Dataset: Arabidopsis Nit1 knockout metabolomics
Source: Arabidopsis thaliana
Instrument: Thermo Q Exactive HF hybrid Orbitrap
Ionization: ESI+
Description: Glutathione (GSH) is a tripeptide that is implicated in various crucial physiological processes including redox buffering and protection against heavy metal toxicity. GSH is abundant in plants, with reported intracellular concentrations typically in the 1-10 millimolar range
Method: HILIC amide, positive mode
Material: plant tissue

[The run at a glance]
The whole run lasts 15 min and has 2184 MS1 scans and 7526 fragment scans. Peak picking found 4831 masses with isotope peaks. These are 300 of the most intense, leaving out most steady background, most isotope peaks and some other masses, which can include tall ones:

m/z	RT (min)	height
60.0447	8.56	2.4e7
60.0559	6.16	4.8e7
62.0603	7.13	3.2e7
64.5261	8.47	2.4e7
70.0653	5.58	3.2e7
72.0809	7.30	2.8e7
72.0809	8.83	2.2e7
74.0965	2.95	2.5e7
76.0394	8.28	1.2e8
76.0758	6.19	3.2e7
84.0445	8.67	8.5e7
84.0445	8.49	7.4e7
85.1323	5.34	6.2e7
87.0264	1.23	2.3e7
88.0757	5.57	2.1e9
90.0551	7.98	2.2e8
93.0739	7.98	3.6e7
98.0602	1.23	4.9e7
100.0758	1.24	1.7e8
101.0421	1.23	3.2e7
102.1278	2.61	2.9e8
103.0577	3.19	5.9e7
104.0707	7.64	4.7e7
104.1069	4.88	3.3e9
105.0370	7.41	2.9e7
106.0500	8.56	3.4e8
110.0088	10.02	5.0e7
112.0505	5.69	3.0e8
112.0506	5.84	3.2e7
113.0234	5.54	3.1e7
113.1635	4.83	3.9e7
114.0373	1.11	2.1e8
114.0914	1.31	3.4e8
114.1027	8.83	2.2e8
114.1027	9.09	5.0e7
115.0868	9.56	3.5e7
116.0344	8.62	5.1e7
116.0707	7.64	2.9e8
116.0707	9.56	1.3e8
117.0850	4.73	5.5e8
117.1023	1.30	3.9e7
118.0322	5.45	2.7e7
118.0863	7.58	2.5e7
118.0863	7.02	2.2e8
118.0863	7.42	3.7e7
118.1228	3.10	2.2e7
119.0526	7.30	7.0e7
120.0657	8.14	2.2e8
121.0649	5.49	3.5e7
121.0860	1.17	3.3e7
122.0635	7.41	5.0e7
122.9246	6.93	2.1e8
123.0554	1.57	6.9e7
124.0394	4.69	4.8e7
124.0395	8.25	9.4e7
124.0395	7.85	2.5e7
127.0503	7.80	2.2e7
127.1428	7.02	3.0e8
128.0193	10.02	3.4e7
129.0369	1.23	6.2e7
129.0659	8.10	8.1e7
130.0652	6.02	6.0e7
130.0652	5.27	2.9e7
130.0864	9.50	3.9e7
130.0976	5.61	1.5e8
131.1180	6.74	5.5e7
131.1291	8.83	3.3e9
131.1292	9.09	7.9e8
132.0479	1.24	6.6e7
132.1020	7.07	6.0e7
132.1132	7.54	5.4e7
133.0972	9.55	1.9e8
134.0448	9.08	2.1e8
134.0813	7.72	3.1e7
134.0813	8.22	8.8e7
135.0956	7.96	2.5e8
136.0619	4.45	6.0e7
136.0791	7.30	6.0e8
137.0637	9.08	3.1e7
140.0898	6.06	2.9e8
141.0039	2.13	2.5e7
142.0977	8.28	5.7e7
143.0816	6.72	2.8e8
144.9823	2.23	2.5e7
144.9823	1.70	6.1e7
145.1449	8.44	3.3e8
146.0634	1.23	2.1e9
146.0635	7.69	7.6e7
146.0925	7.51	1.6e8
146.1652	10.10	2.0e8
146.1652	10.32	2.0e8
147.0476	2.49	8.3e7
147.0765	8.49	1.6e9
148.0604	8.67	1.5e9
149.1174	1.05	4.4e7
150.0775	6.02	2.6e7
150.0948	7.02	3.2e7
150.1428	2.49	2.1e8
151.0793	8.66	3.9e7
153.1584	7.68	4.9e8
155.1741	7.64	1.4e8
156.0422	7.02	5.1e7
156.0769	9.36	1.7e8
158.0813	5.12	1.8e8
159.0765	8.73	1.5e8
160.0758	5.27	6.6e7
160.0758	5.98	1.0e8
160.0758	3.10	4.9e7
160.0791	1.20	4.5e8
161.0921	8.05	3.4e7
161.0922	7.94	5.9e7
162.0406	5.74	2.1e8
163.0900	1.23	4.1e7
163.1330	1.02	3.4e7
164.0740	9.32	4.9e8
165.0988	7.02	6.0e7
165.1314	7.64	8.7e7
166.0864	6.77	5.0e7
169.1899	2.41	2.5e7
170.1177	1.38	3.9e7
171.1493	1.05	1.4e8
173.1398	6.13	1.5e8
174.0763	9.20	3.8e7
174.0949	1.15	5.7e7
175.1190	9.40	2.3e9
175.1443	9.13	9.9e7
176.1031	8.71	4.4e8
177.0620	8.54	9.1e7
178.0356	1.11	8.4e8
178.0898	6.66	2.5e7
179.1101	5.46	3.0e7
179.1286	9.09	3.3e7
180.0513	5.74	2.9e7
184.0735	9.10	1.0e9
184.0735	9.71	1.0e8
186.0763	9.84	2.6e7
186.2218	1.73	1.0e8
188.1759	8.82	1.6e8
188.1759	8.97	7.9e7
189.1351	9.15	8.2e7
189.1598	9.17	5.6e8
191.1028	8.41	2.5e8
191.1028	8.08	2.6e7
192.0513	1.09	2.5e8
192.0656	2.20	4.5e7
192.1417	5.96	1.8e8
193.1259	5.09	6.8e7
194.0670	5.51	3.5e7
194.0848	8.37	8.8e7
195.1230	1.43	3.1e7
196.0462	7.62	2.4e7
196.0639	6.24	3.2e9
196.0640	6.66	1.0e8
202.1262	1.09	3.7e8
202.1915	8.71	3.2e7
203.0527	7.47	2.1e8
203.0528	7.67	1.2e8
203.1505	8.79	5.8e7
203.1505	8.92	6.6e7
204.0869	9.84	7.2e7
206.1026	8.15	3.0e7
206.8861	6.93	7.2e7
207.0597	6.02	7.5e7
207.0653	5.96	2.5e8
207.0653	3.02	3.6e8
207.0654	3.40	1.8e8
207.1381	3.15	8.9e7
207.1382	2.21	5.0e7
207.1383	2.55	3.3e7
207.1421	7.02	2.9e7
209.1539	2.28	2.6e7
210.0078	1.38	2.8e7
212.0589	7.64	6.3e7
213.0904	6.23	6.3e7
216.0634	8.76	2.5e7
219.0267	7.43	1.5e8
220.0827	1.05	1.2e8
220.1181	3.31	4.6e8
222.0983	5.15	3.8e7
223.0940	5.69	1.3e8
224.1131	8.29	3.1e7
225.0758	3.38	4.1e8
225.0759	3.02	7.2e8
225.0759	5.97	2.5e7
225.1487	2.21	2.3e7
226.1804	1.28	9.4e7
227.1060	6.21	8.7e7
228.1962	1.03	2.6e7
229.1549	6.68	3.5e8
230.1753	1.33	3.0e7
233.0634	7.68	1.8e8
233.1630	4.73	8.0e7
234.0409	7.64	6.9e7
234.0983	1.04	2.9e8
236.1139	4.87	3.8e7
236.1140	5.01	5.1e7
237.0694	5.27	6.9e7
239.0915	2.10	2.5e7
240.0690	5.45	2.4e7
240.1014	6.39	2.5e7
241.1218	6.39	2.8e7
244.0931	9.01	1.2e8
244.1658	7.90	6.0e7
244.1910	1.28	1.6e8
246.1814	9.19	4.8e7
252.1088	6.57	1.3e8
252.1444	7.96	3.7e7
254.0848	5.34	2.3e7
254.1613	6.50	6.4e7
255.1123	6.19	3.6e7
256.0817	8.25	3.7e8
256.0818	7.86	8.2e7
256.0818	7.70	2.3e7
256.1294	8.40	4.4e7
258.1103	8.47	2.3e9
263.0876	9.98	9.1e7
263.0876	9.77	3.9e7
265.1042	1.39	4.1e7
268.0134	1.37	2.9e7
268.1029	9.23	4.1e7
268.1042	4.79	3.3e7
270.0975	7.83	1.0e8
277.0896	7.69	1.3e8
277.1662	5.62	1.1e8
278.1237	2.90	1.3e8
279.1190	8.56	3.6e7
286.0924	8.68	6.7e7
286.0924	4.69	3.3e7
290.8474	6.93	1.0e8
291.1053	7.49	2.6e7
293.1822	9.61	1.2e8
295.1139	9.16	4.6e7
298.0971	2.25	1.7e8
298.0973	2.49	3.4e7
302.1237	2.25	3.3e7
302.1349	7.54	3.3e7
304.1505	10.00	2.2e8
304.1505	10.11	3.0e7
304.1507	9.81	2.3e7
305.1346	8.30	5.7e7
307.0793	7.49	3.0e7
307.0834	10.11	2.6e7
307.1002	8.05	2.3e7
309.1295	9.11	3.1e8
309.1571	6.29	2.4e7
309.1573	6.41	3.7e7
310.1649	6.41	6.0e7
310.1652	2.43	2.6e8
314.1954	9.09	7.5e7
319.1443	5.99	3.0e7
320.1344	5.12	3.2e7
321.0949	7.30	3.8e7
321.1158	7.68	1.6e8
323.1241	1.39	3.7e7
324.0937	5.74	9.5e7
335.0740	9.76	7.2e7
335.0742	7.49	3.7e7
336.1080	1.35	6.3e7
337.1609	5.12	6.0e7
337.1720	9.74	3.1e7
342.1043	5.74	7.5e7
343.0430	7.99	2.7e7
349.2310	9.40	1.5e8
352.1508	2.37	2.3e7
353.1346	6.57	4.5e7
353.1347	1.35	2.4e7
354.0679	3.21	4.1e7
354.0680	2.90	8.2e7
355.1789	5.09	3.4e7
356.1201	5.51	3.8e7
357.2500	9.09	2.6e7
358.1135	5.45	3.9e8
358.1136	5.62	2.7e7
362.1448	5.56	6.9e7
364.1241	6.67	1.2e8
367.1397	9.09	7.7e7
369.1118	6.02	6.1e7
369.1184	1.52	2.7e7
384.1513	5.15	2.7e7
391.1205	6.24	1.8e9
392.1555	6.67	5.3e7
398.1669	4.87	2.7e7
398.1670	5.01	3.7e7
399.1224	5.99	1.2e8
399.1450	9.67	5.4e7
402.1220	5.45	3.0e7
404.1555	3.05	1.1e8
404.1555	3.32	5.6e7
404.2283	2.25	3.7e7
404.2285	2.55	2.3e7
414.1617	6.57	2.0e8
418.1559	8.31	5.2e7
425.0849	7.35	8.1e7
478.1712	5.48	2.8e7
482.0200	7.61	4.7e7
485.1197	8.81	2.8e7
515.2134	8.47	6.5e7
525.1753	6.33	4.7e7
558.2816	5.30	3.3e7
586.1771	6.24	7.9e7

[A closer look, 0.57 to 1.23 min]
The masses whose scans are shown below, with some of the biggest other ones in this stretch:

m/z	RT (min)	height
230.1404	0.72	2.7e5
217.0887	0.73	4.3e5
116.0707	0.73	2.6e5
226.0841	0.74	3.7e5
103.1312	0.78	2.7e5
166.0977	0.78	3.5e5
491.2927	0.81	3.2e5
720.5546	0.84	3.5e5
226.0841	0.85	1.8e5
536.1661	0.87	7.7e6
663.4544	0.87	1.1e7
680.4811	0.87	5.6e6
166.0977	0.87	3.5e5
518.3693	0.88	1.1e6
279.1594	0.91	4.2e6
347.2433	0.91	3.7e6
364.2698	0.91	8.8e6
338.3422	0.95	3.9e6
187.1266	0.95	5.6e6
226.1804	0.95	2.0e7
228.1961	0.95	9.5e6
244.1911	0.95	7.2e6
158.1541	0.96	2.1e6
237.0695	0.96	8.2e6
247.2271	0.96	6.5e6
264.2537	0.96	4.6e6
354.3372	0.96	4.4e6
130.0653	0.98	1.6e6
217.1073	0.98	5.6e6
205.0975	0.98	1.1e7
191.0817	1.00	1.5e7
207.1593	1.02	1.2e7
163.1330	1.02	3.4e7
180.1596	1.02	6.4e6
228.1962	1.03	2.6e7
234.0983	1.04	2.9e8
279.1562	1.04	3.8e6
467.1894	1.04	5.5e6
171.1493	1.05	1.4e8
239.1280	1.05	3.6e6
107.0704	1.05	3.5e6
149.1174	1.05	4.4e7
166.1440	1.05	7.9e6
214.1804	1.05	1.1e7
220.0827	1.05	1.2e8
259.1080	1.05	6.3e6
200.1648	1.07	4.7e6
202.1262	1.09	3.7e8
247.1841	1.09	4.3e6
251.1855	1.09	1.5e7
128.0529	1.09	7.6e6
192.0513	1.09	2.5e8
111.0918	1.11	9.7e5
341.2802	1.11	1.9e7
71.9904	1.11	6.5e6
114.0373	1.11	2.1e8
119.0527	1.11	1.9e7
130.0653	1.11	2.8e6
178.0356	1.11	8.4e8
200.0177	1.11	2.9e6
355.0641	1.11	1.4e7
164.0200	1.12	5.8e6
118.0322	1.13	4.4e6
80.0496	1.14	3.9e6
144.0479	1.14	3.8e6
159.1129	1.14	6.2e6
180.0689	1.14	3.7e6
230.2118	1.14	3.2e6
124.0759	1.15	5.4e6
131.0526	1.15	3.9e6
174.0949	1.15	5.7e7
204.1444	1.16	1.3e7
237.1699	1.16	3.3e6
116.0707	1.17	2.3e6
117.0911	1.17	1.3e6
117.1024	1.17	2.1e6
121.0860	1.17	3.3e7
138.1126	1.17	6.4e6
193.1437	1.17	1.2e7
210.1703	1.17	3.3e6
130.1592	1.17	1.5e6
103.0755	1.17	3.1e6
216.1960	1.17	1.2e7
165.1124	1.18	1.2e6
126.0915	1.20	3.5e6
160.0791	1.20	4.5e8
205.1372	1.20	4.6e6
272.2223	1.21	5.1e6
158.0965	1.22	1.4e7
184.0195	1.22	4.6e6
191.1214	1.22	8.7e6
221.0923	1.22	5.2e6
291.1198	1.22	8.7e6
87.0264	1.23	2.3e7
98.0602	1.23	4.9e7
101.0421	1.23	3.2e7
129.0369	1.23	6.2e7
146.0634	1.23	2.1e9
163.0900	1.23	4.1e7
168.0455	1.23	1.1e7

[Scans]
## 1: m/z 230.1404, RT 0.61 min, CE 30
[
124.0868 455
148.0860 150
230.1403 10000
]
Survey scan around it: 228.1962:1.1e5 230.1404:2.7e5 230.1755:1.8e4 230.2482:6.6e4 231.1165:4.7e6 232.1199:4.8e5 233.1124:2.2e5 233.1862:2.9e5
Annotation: The ion is C12H16N5+. Class: Diazines. This scan alone may not settle the call.
Fragment ions: 124.0868 C6H10N3+ (C6H6N2 lost); 230.1403 precursor

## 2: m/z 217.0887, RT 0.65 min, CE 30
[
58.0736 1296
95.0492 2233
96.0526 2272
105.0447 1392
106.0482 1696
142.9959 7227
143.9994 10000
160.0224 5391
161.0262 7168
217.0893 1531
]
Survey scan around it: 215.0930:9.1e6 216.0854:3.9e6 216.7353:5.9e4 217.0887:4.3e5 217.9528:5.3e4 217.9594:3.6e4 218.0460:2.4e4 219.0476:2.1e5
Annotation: Probably not a sample metabolite as such: magnesium adduct ion, MgC4H16N3O4Na+.

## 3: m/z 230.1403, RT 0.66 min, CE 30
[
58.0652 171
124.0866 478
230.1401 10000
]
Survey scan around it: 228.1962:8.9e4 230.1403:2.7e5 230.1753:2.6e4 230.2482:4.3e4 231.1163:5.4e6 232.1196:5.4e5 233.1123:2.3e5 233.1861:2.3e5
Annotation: Tentative composition C12H16N5+. This scan alone may not settle the call.
Fragment ions: 58.0652 C3H8N+ (C9H8N4 lost); 124.0866 C6H10N3+ (C6H6N2 lost); 230.1401 precursor

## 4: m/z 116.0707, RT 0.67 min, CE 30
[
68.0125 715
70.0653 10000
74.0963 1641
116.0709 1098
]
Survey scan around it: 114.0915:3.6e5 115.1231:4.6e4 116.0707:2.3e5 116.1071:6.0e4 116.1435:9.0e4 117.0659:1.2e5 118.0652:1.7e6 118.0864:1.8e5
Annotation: Ion C5H10NO2+, likely [M+H]+ of C5H9NO2; structure open.
Fragment ions: 68.0125 C3H2NO+; 70.0653 C4H8N+ (CH2O2 lost); 116.0709 precursor
Chance of each structure for C5H9NO2 [M+H]+: Proline, O=C(O)C1CCCN1, p=36%; not listed, p=64%

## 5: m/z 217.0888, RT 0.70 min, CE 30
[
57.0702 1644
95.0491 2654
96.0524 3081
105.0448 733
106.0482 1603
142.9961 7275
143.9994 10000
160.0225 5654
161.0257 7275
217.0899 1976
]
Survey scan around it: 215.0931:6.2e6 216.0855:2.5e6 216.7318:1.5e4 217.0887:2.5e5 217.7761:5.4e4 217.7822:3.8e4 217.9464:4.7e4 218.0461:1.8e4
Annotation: Probably not a sample metabolite as such: magnesium adduct ion, MgC4H16N3O4Na+.

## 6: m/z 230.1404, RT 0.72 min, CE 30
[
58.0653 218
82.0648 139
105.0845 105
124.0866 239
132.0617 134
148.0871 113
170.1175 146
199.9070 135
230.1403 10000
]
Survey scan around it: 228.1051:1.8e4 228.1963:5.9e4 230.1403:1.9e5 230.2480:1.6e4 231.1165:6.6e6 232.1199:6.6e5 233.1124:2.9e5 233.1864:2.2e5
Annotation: Tentative composition C12H16N5+. This scan alone may not settle the call.
Fragment ions: 58.0653 C3H8N+ (C9H8N4 lost); 82.0648 C5H8N+ (C7H8N4 lost); 124.0866 C6H10N3+ (C6H6N2 lost); 148.0871 C8H10N3+ (C4H6N2 lost); 230.1403 precursor

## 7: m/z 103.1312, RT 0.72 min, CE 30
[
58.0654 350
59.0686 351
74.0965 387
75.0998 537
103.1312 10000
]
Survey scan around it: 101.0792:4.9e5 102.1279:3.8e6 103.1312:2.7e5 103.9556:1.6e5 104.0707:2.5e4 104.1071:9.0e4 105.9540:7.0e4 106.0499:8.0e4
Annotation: The ion is C6H16N+. The selected precursor is its M+1 isotope peak.

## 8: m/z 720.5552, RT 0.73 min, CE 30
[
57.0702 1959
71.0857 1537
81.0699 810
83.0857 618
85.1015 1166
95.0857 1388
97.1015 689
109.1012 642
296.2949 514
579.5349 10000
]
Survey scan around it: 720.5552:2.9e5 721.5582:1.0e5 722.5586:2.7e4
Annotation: PE 34:0, C39H78NO8P, [M+H]+; phosphatidylethanolamine by its class-specific fragments.
Fragment ions: 57.0702 C4H9+; 71.0857 C5H11+; 81.0699 C6H9+; 83.0857 C6H11+; 85.1015 C6H13+; 95.0857 C7H11+; 97.1015 C7H13+; 109.1012 C8H13+; 296.2949 C19H38NO+; 579.5349 C37H71O4+ (C2H8NO4P lost)

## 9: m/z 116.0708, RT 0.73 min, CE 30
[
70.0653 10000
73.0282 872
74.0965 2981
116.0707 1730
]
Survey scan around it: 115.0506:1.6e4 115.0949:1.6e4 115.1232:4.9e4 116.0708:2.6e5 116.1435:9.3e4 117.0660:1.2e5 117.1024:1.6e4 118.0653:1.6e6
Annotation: Ion C5H10NO2+, likely [M+H]+ of C5H9NO2; structure open. Class: Carboxylic acids and derivatives.
Fragment ions: 70.0653 C4H8N+ (CH2O2 lost); 73.0282 C3H5O2+ (C2H5N lost); 116.0707 precursor
Chance of each structure for C5H9NO2 [M+H]+: Proline, O=C(O)C1CCCN1, p=36%; not listed, p=64%

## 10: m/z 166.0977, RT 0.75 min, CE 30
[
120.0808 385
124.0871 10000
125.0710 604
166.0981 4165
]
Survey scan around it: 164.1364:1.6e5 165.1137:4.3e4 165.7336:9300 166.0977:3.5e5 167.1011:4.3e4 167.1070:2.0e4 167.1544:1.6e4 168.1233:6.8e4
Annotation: Ion C8H12N3O+, likely [M+H]+ of C8H11N3O; structure open.
Fragment ions: 124.0871 C6H10N3+ (C2H2O lost); 125.0710 C6H9N2O+ (C2H3N lost); 166.0981 precursor

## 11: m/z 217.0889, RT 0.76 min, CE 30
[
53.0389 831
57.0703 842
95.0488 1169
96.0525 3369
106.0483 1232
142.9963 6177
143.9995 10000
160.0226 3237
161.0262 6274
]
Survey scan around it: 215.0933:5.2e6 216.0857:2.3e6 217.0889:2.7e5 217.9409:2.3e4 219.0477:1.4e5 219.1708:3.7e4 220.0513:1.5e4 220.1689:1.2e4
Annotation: Probably not a sample metabolite as such: magnesium adduct ion, MgC4H16N3O4Na+.

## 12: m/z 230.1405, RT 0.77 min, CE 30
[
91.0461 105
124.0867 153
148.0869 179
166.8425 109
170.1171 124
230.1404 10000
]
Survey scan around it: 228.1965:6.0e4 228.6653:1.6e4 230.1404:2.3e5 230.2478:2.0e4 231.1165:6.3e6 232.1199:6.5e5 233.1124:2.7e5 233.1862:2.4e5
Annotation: The ion is C12H16N5+. This scan alone may not settle the call.

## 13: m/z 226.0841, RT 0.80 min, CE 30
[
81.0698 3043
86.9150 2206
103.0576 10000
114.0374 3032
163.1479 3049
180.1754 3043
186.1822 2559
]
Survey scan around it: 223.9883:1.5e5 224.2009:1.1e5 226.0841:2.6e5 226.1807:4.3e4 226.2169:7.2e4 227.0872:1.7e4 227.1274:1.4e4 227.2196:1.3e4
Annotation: The ion is C9H17KNO3+. This ion alone may not settle the call.

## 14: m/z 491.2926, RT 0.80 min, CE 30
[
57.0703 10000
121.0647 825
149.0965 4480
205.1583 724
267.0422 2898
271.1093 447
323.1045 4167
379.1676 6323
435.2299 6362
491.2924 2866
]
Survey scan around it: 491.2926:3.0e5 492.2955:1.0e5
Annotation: Ion C28H44O5P+, likely [M+H]+ of C28H43O5P; structure open.
Fragment ions: 57.0703 C4H9+; 121.0647 C8H9O+; 149.0965 C10H13O+; 205.1583 C14H21O+; 267.0422 C12H12O5P+; 271.1093 C13H20O4P+; 323.1045 C16H20O5P+ (C12H24 lost); 379.1676 C20H28O5P+ (C8H16 lost); 435.2299 C24H36O5P+ (C4H8 lost); 491.2924 precursor

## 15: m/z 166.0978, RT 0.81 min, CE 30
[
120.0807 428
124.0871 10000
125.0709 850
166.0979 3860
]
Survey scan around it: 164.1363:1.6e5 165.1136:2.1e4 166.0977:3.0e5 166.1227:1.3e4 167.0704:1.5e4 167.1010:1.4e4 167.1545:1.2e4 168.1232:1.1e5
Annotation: Ion C8H12N3O+, likely [M+H]+ of C8H11N3O; structure open.
Fragment ions: 124.0871 C6H10N3+ (C2H2O lost); 125.0709 C6H9N2O+ (C2H3N lost); 166.0979 precursor

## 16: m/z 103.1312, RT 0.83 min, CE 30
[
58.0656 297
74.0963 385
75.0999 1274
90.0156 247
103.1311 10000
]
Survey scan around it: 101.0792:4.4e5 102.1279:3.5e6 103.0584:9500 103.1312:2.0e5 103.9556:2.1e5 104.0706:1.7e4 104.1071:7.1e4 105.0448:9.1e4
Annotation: The ion is C6H16N+. The selected precursor is its M+1 isotope peak.

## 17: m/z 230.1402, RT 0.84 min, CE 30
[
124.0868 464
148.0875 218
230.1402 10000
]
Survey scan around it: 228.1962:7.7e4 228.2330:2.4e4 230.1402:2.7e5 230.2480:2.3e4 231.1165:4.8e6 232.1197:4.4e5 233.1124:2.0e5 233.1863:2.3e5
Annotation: The ion is C12H16N5+. This scan alone may not settle the call.
Fragment ions: 124.0868 C6H10N3+ (C6H6N2 lost); 148.0875 C8H10N3+ (C4H6N2 lost); 230.1402 precursor

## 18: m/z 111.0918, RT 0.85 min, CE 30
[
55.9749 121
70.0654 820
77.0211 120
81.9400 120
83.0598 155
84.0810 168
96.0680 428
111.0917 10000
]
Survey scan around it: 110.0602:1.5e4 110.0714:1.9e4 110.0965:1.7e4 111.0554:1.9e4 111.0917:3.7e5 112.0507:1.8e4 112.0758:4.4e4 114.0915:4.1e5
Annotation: The ion is C6H11N2+.
Fragment ions: 70.0654 C4H8N+ (C2H3N lost); 83.0598 C4H7N2+ (C2H4 lost); 84.0810 C5H10N+ (HCN lost); 111.0917 precursor

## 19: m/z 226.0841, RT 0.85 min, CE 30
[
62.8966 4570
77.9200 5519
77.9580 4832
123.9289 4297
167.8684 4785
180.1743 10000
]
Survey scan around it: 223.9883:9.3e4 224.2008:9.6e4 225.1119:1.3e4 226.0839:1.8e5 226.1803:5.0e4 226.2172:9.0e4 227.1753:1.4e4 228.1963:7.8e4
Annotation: The ion is C9H17KNO3+. This ion alone may not settle the call.

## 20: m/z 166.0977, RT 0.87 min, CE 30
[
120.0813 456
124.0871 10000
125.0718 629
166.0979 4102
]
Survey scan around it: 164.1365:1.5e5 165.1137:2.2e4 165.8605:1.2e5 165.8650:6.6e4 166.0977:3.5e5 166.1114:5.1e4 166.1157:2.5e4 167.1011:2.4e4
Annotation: Ion C8H12N3O+, likely [M+H]+ of C8H11N3O; structure open.
Fragment ions: 124.0871 C6H10N3+ (C2H2O lost); 125.0718 C6H9N2O+ (C2H3N lost); 166.0979 precursor

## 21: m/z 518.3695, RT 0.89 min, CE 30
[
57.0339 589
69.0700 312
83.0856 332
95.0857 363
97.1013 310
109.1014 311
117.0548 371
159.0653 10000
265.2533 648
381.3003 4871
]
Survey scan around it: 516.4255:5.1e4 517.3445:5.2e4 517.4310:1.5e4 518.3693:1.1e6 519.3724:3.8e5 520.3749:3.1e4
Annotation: The ion is C27H52NO8+.
Fragment ions: 57.0339 C3H5O+; 159.0653 C7H11O4+; 265.2533 C18H33O+; 381.3003 C23H41O4+ (C4H11NO4 lost)

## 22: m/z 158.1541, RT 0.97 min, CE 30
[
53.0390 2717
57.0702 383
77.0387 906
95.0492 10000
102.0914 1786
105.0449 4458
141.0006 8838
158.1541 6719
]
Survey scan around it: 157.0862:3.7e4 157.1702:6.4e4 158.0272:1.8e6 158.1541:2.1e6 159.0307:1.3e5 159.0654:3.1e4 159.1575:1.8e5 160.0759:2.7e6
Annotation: Tentative composition C9H20NO+. This scan alone may not settle the call. Much of the strong signal is not assigned to this ion.

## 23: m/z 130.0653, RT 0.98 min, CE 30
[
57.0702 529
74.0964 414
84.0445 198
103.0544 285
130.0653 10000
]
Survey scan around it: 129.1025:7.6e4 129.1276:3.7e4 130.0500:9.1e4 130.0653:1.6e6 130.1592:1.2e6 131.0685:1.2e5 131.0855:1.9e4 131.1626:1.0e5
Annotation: Tentative composition C9H8N+.

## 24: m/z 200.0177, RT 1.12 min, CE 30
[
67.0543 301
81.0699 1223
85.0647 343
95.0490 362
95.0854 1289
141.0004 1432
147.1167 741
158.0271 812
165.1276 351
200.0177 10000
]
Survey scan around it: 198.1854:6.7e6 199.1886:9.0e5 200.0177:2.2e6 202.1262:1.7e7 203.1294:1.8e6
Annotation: The ion is C6H11NNaOS2+. This ion alone may not settle the call.

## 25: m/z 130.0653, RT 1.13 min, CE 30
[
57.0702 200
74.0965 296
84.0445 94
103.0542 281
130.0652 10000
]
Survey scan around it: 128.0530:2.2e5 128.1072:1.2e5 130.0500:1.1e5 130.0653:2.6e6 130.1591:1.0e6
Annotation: Tentative composition C9H8N+.

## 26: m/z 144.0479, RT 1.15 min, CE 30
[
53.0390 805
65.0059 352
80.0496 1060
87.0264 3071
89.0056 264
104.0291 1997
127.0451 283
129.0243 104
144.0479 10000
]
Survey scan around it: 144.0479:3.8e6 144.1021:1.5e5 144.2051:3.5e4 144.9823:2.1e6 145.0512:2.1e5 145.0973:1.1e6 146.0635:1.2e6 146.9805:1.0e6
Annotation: The ion is C6H10NOS+.
Fragment ions: 53.0390 C4H5+ (C2H5NOS lost); 65.0059 CH5OS+ (C5H5N lost); 80.0496 C5H6N+ (CH4OS lost); 87.0264 C4H7S+ (C2H3NO lost); 89.0056 C3H5OS+ (C3H5N lost); 144.0479 precursor

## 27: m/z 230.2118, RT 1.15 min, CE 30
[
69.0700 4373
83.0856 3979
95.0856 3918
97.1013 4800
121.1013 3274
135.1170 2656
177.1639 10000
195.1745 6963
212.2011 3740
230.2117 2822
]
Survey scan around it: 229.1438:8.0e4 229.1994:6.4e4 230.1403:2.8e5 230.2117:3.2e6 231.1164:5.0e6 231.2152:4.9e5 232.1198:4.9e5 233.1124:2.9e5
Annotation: The ion is C13H28NO2+. Class: Fatty Acyls.
Fragment ions: 69.0700 C5H9+ (C8H19NO2 lost); 83.0856 C6H11+ (C7H17NO2 lost); 95.0856 C7H11+; 97.1013 C7H13+ (C6H15NO2 lost); 121.1013 C9H13+; 135.1170 C10H15+; 177.1639 C13H21+ (2 H2O + NH3 lost); 195.1745 C13H23O+ (H2O + NH3 lost); 212.2011 C13H26NO+ (H2O lost); 230.2117 precursor

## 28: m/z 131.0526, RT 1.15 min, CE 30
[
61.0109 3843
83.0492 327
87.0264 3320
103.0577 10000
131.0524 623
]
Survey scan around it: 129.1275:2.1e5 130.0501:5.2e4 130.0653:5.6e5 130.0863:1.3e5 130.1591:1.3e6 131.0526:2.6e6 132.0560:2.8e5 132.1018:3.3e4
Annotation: The ion is C6H11OS+.
Fragment ions: 61.0109 C2H5S+ (C4H6O lost); 87.0264 C4H7S+ (C2H4O lost); 103.0577 C5H11S+ (CO lost); 131.0524 precursor

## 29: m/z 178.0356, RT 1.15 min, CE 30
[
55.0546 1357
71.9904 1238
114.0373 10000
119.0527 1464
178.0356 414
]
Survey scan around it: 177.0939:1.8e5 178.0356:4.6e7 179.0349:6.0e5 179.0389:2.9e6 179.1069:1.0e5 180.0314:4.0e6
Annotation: Elutes with scan 24, and together they fit one molecule, C6H11NOS2, as [M+Na]+ there and [M+H]+ here. Putatively sulforaphane (C6H11NOS2, [M+H]+): CS(=O)CCCCN=C=S. (Organosulfur compounds > Sulfoxides).
Fragment ions: 55.0546 C4H7+ (C2H5NOS2 lost); 71.9904 C2H2NS+ (C4H10OS lost); 114.0373 C5H8NS+ (CH4OS lost); 119.0527 C5H11OS+ (CHNS lost); 178.0356 precursor

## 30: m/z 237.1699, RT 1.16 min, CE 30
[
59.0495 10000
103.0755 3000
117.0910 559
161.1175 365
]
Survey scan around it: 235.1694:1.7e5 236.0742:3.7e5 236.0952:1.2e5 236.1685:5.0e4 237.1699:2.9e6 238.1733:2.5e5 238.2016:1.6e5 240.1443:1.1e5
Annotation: Ion C11H25O5+, likely [M+H]+ of C11H24O5; structure open. Class: Organooxygen compounds.
Fragment ions: 59.0495 C3H7O+ (C8H18O4 lost); 103.0755 C5H11O2+ (C6H14O3 lost); 117.0910 C6H13O2+ (C5H12O3 lost)

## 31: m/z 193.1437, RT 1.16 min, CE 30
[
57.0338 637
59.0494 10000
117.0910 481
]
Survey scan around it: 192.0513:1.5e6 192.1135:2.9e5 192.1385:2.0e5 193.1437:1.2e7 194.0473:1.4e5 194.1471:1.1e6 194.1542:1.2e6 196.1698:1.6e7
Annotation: Ion C9H21O4+, likely [M+H]+ of C9H20O4; structure open. Class: Organooxygen compounds.
Fragment ions: 57.0338 C3H5O+; 59.0494 C3H7O+ (C6H14O3 lost); 117.0910 C6H13O2+ (C3H8O2 lost)
Chance of each structure for C9H20O4 [M+H]+: 3-[3-(3-hydroxypropoxy)propoxy]propan-1-ol, OCCCOCCCOCCCO, p=15%; 2-[2-(2-hydroxypropoxy)propoxy]propan-1-ol, CC(O)COC(C)COC(C)CO, p=7%; not listed, p=78%

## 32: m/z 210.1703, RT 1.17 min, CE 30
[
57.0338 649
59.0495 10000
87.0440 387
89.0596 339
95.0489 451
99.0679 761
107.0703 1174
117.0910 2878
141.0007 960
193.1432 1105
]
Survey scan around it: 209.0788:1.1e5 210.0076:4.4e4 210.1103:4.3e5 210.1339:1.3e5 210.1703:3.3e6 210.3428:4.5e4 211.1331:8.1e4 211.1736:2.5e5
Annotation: Comes out with scan 31, and the two masses fit one molecule, C9H20O4, as [M+H]+ there and [M+NH4]+ here. That would make the ion C9H24NO4+.
Fragment ions: 57.0338 C3H5O+; 59.0495 C3H7O+; 95.0489 C6H7O+; 107.0703 C4H11O3+ (C5H13NO lost); 117.0910 C6H13O2+; 193.1432 C9H21O4+ (NH3 lost)
Chance of each structure for C9H20O4 [M+NH4]+: 1-[2-(2-hydroxypropoxy)propoxy]propan-2-ol, CC(O)COCC(C)OCC(C)O, p=14%; 3-[3-(3-hydroxypropoxy)propoxy]propan-1-ol, OCCCOCCCOCCCO, p=12%; 2-[2-(2-hydroxypropoxy)propoxy]propan-1-ol, CC(O)COC(C)COC(C)CO, p=7%; not listed, p=67%

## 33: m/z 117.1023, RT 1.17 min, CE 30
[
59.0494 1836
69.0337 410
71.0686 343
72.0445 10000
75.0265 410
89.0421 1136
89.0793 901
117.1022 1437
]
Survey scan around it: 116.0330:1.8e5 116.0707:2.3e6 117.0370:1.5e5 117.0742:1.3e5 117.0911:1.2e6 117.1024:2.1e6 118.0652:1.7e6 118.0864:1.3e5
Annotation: Likely Tetramethylurea, CN(C)C(=O)N(C)C (C5H12N2O, [M+H]+). Class: Organic carbonic acids and derivatives.
Fragment ions: 59.0494 C3H7O+ (C2H6N2 lost); 72.0445 C3H6NO+ (C2H7N lost); 117.1022 precursor
Chance of each structure for C5H12N2O [M+H]+: Tetramethylurea, CN(C)C(=O)N(C)C, p=75%; not listed, p=25%

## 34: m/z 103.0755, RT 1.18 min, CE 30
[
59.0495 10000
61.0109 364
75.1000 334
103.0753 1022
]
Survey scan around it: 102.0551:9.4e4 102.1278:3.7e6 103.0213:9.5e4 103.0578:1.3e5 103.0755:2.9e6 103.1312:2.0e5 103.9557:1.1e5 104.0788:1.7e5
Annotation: Appears at about the same time as scan 30, whose fragments include this mass, so it may be a piece formed before the scan. Without that clue: The ion is C5H11O2+. Possibly formed in the source.
Fragment ions: 59.0495 C3H7O+ (C2H4O lost); 103.0753 precursor

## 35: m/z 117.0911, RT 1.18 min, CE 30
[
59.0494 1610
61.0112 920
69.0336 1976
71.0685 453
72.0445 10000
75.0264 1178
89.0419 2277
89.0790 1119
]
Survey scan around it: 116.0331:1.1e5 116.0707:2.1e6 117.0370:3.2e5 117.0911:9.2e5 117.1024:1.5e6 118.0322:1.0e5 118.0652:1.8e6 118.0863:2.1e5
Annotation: Ion C6H13O2+, likely [M+H]+ of C6H12O2; structure open. Much of the strong signal is not assigned to this ion. The spectrum may be mixed.

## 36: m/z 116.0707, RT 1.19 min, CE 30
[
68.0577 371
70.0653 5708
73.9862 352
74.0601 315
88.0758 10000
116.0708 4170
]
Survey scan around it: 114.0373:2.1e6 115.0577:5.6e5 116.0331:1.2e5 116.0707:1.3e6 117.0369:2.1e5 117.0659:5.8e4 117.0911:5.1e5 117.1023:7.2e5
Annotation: Ion C5H10NO2+, likely [M+H]+ of C5H9NO2; structure open.
Fragment ions: 70.0653 C4H8N+ (CH2O2 lost); 88.0758 C4H10NO+ (CO lost); 116.0708 precursor
Chance of each structure for C5H9NO2 [M+H]+: 3-methylmorpholin-2-one, CC1NCCOC1=O, p=16%; N-ethenyl-N-(2-hydroxyethyl)formamide, C=CN(C=O)CCO, p=5%; N-formyl-N-propylformamide, CCCN(C=O)C=O, p=4%; N-Formylmorpholine, O=CN1CCOCC1, p=4%; 2,4-dimethyl-1,3-oxazolidin-5-one, CC1NC(C)C(=O)O1, p=3%; not listed, p=68%

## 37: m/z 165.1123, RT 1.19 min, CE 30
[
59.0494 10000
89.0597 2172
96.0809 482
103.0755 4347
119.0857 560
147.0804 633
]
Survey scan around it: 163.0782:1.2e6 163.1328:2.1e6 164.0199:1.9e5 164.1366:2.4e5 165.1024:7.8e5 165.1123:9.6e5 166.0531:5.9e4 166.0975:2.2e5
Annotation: Formula candidates: C7H17O4+ 0.87. Top candidate: [M+H]+ of C7H16O4. Under C7H17O4+: peaks explained: 103.0755 C5H11O2+, 89.0597 C4H9O2+, 59.0494 C3H7O+.

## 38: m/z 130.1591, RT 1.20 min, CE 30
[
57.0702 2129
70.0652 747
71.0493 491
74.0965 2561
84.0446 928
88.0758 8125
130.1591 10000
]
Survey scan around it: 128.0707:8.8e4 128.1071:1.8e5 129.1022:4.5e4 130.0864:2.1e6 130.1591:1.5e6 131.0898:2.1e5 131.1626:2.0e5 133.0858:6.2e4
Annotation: The ion is C8H20N+. The spectrum may be mixed.

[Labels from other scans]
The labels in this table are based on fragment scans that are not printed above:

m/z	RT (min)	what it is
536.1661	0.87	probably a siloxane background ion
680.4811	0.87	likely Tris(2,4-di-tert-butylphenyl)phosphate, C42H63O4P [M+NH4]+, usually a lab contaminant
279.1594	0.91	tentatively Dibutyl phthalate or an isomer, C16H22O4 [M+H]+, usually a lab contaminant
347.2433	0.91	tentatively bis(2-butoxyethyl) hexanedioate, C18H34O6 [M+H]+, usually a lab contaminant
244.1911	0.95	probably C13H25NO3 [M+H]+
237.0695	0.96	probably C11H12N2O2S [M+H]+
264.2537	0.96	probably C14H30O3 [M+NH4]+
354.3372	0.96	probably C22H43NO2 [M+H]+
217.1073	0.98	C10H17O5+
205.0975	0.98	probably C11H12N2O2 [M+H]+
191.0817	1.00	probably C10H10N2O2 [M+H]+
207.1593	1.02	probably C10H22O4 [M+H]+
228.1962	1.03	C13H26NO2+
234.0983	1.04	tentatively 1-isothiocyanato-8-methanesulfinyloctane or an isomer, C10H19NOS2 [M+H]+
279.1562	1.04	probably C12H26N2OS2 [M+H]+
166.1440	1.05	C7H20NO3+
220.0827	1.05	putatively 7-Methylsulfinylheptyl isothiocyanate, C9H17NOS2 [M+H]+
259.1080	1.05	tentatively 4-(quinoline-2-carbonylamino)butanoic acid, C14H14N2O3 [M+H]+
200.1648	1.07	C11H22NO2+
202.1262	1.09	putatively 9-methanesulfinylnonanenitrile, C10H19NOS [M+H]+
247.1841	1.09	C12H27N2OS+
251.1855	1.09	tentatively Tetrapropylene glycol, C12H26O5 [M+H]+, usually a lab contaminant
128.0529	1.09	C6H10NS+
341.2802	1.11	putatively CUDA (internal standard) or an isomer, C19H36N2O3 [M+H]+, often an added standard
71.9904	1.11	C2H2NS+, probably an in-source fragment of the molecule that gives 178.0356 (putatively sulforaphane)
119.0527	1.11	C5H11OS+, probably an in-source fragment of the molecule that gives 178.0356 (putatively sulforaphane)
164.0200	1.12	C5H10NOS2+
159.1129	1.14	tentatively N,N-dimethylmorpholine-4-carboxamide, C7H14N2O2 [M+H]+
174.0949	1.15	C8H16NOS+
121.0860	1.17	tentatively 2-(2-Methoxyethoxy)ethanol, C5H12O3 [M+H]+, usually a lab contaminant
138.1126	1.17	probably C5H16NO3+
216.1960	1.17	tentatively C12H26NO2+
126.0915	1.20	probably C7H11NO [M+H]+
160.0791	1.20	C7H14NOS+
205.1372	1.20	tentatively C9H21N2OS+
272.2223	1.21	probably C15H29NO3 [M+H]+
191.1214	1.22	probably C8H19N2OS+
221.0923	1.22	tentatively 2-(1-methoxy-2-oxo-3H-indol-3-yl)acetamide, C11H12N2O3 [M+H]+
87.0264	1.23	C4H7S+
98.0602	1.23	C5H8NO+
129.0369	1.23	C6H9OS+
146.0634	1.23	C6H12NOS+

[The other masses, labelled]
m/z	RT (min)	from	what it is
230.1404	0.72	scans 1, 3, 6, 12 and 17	probably C12H16N5+
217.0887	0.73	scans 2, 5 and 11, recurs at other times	probably a magnesium adduct ion (perhaps background, or a peak's tail)
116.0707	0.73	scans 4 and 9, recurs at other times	probably C5H9NO2 [M+H]+ (perhaps background, or a peak's tail)
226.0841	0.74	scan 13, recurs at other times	probably C9H17KNO3+ (perhaps background, or a peak's tail)
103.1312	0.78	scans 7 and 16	perhaps an isotope peak of C6H16N+
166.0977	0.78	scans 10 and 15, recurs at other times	probably C8H11N3O [M+H]+ (perhaps background, or a peak's tail)
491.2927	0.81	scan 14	probably C28H43O5P [M+H]+
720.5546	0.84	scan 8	PE 34:0, C39H78NO8P [M+H]+
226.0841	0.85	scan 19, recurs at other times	probably C9H17KNO3+ (perhaps background, or a peak's tail)
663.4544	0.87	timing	probably [M+H]+ of the molecule that gives 680.4811 (likely Tris(2,4-di-tert-butylphenyl)phosphate), usually a lab contaminant
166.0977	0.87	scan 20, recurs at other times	probably C8H11N3O [M+H]+ (perhaps background, or a peak's tail)
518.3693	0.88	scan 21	C27H52NO8+
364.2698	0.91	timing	probably [M+NH4]+ of the molecule that gives 347.2433 (tentatively bis(2-butoxyethyl) hexanedioate), usually a lab contaminant
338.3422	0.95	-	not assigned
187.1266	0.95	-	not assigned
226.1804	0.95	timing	probably [M+H-H2O]+ of the molecule that gives 244.1911 (C13H25NO3)
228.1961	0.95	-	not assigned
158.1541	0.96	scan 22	tentatively C9H20NO+ (the spectrum may be mixed)
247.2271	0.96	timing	probably [M+H]+ of the molecule that gives 264.2537 (C14H30O3)
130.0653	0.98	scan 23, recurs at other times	tentatively C9H8N+ (perhaps background, or a peak's tail)
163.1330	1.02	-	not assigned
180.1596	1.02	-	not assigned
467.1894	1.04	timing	probably [2M+H]+ of the molecule that gives 234.0983 (tentatively 1-isothiocyanato-8-methanesulfinyloctane or an isomer)
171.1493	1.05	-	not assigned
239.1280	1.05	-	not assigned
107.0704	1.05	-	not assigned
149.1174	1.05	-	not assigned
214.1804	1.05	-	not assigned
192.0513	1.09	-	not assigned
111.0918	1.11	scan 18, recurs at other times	C6H11N2+ (perhaps background, or a peak's tail)
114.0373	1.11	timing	probably an in-source fragment of the molecule that gives 178.0356 (putatively sulforaphane)
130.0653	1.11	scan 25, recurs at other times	tentatively C9H8N+ (perhaps background, or a peak's tail)
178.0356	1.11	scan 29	putatively sulforaphane, C6H11NOS2 [M+H]+
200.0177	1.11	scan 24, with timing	probably [M+Na]+ of the molecule that gives 178.0356 (putatively sulforaphane)
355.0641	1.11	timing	probably [2M+H]+ of the molecule that gives 178.0356 (putatively sulforaphane)
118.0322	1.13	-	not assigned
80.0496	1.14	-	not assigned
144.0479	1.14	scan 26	C6H10NOS+
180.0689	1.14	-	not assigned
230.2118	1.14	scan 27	C13H28NO2+
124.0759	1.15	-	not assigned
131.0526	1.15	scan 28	C6H11OS+
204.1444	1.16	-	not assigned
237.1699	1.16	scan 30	probably C11H24O5 [M+H]+
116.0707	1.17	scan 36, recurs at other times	probably C5H9NO2 [M+H]+ (perhaps background, or a peak's tail)
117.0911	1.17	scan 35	probably C6H12O2 [M+H]+ (the spectrum may be mixed)
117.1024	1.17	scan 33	likely Tetramethylurea, C5H12N2O [M+H]+
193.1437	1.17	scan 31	probably C9H20O4 [M+H]+
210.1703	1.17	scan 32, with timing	probably [M+NH4]+ of the molecule that gives 193.1437 (C9H20O4)
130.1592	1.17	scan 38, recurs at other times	probably C8H20N+ (the spectrum may be mixed) (perhaps background, or a peak's tail)
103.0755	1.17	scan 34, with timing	C5H11O2+, probably an in-source fragment of the molecule that gives 237.1699 (C11H24O5)
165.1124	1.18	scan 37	not assigned
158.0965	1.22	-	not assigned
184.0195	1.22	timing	probably [M+K]+ of the molecule that gives 146.0634 (C6H11NOS)
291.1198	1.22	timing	probably [2M+H]+ of the molecule that gives 146.0634 (C6H11NOS)
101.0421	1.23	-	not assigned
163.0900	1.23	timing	probably [M+NH4]+ of the molecule that gives 146.0634 (C6H11NOS)
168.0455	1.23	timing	probably [M+Na]+ of the molecule that gives 146.0634 (C6H11NOS)

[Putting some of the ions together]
- At 0.87 min, 2 masses probably come from one molecule, likely Tris(2,4-di-tert-butylphenyl)phosphate (C42H63O4P), usually a lab contaminant: 680.4811 [M+NH4]+ and 663.4544 [M+H]+.
- At 0.91 min, 2 masses probably come from one molecule, tentatively bis(2-butoxyethyl) hexanedioate (C18H34O6), usually a lab contaminant: 347.2433 [M+H]+ and 364.2698 [M+NH4]+.
- At 0.95 min, 2 masses probably come from one molecule, C13H25NO3: 244.1911 [M+H]+ and 226.1804 [M+H-H2O]+.
- At 0.96 min, 2 masses probably come from one molecule, C14H30O3: 264.2537 [M+NH4]+ and 247.2271 [M+H]+.
- At 1.04 min, 2 masses probably come from one molecule, tentatively 1-isothiocyanato-8-methanesulfinyloctane or an isomer (C10H19NOS2): 234.0983 [M+H]+ and 467.1894 [2M+H]+.
- At 1.11 min, 6 masses probably come from one molecule, putatively sulforaphane (C6H11NOS2): 178.0356 [M+H]+, 200.0177 [M+Na]+, 355.0641 [2M+H]+, 71.9904 fragment, 114.0373 fragment and 119.0527 fragment.
- At 1.16 min, 2 masses probably come from one molecule, C11H24O5: 237.1699 [M+H]+ and 103.0755 fragment.
- At 1.17 min, 2 masses probably come from one molecule, C9H20O4: 193.1437 [M+H]+ and 210.1703 [M+NH4]+.
- At 1.23 min, 5 masses probably come from one molecule, C6H11NOS: 146.0634 [M+H]+, 168.0455 [M+Na]+, 163.0900 [M+NH4]+, 184.0195 [M+K]+ and 291.1198 [2M+H]+.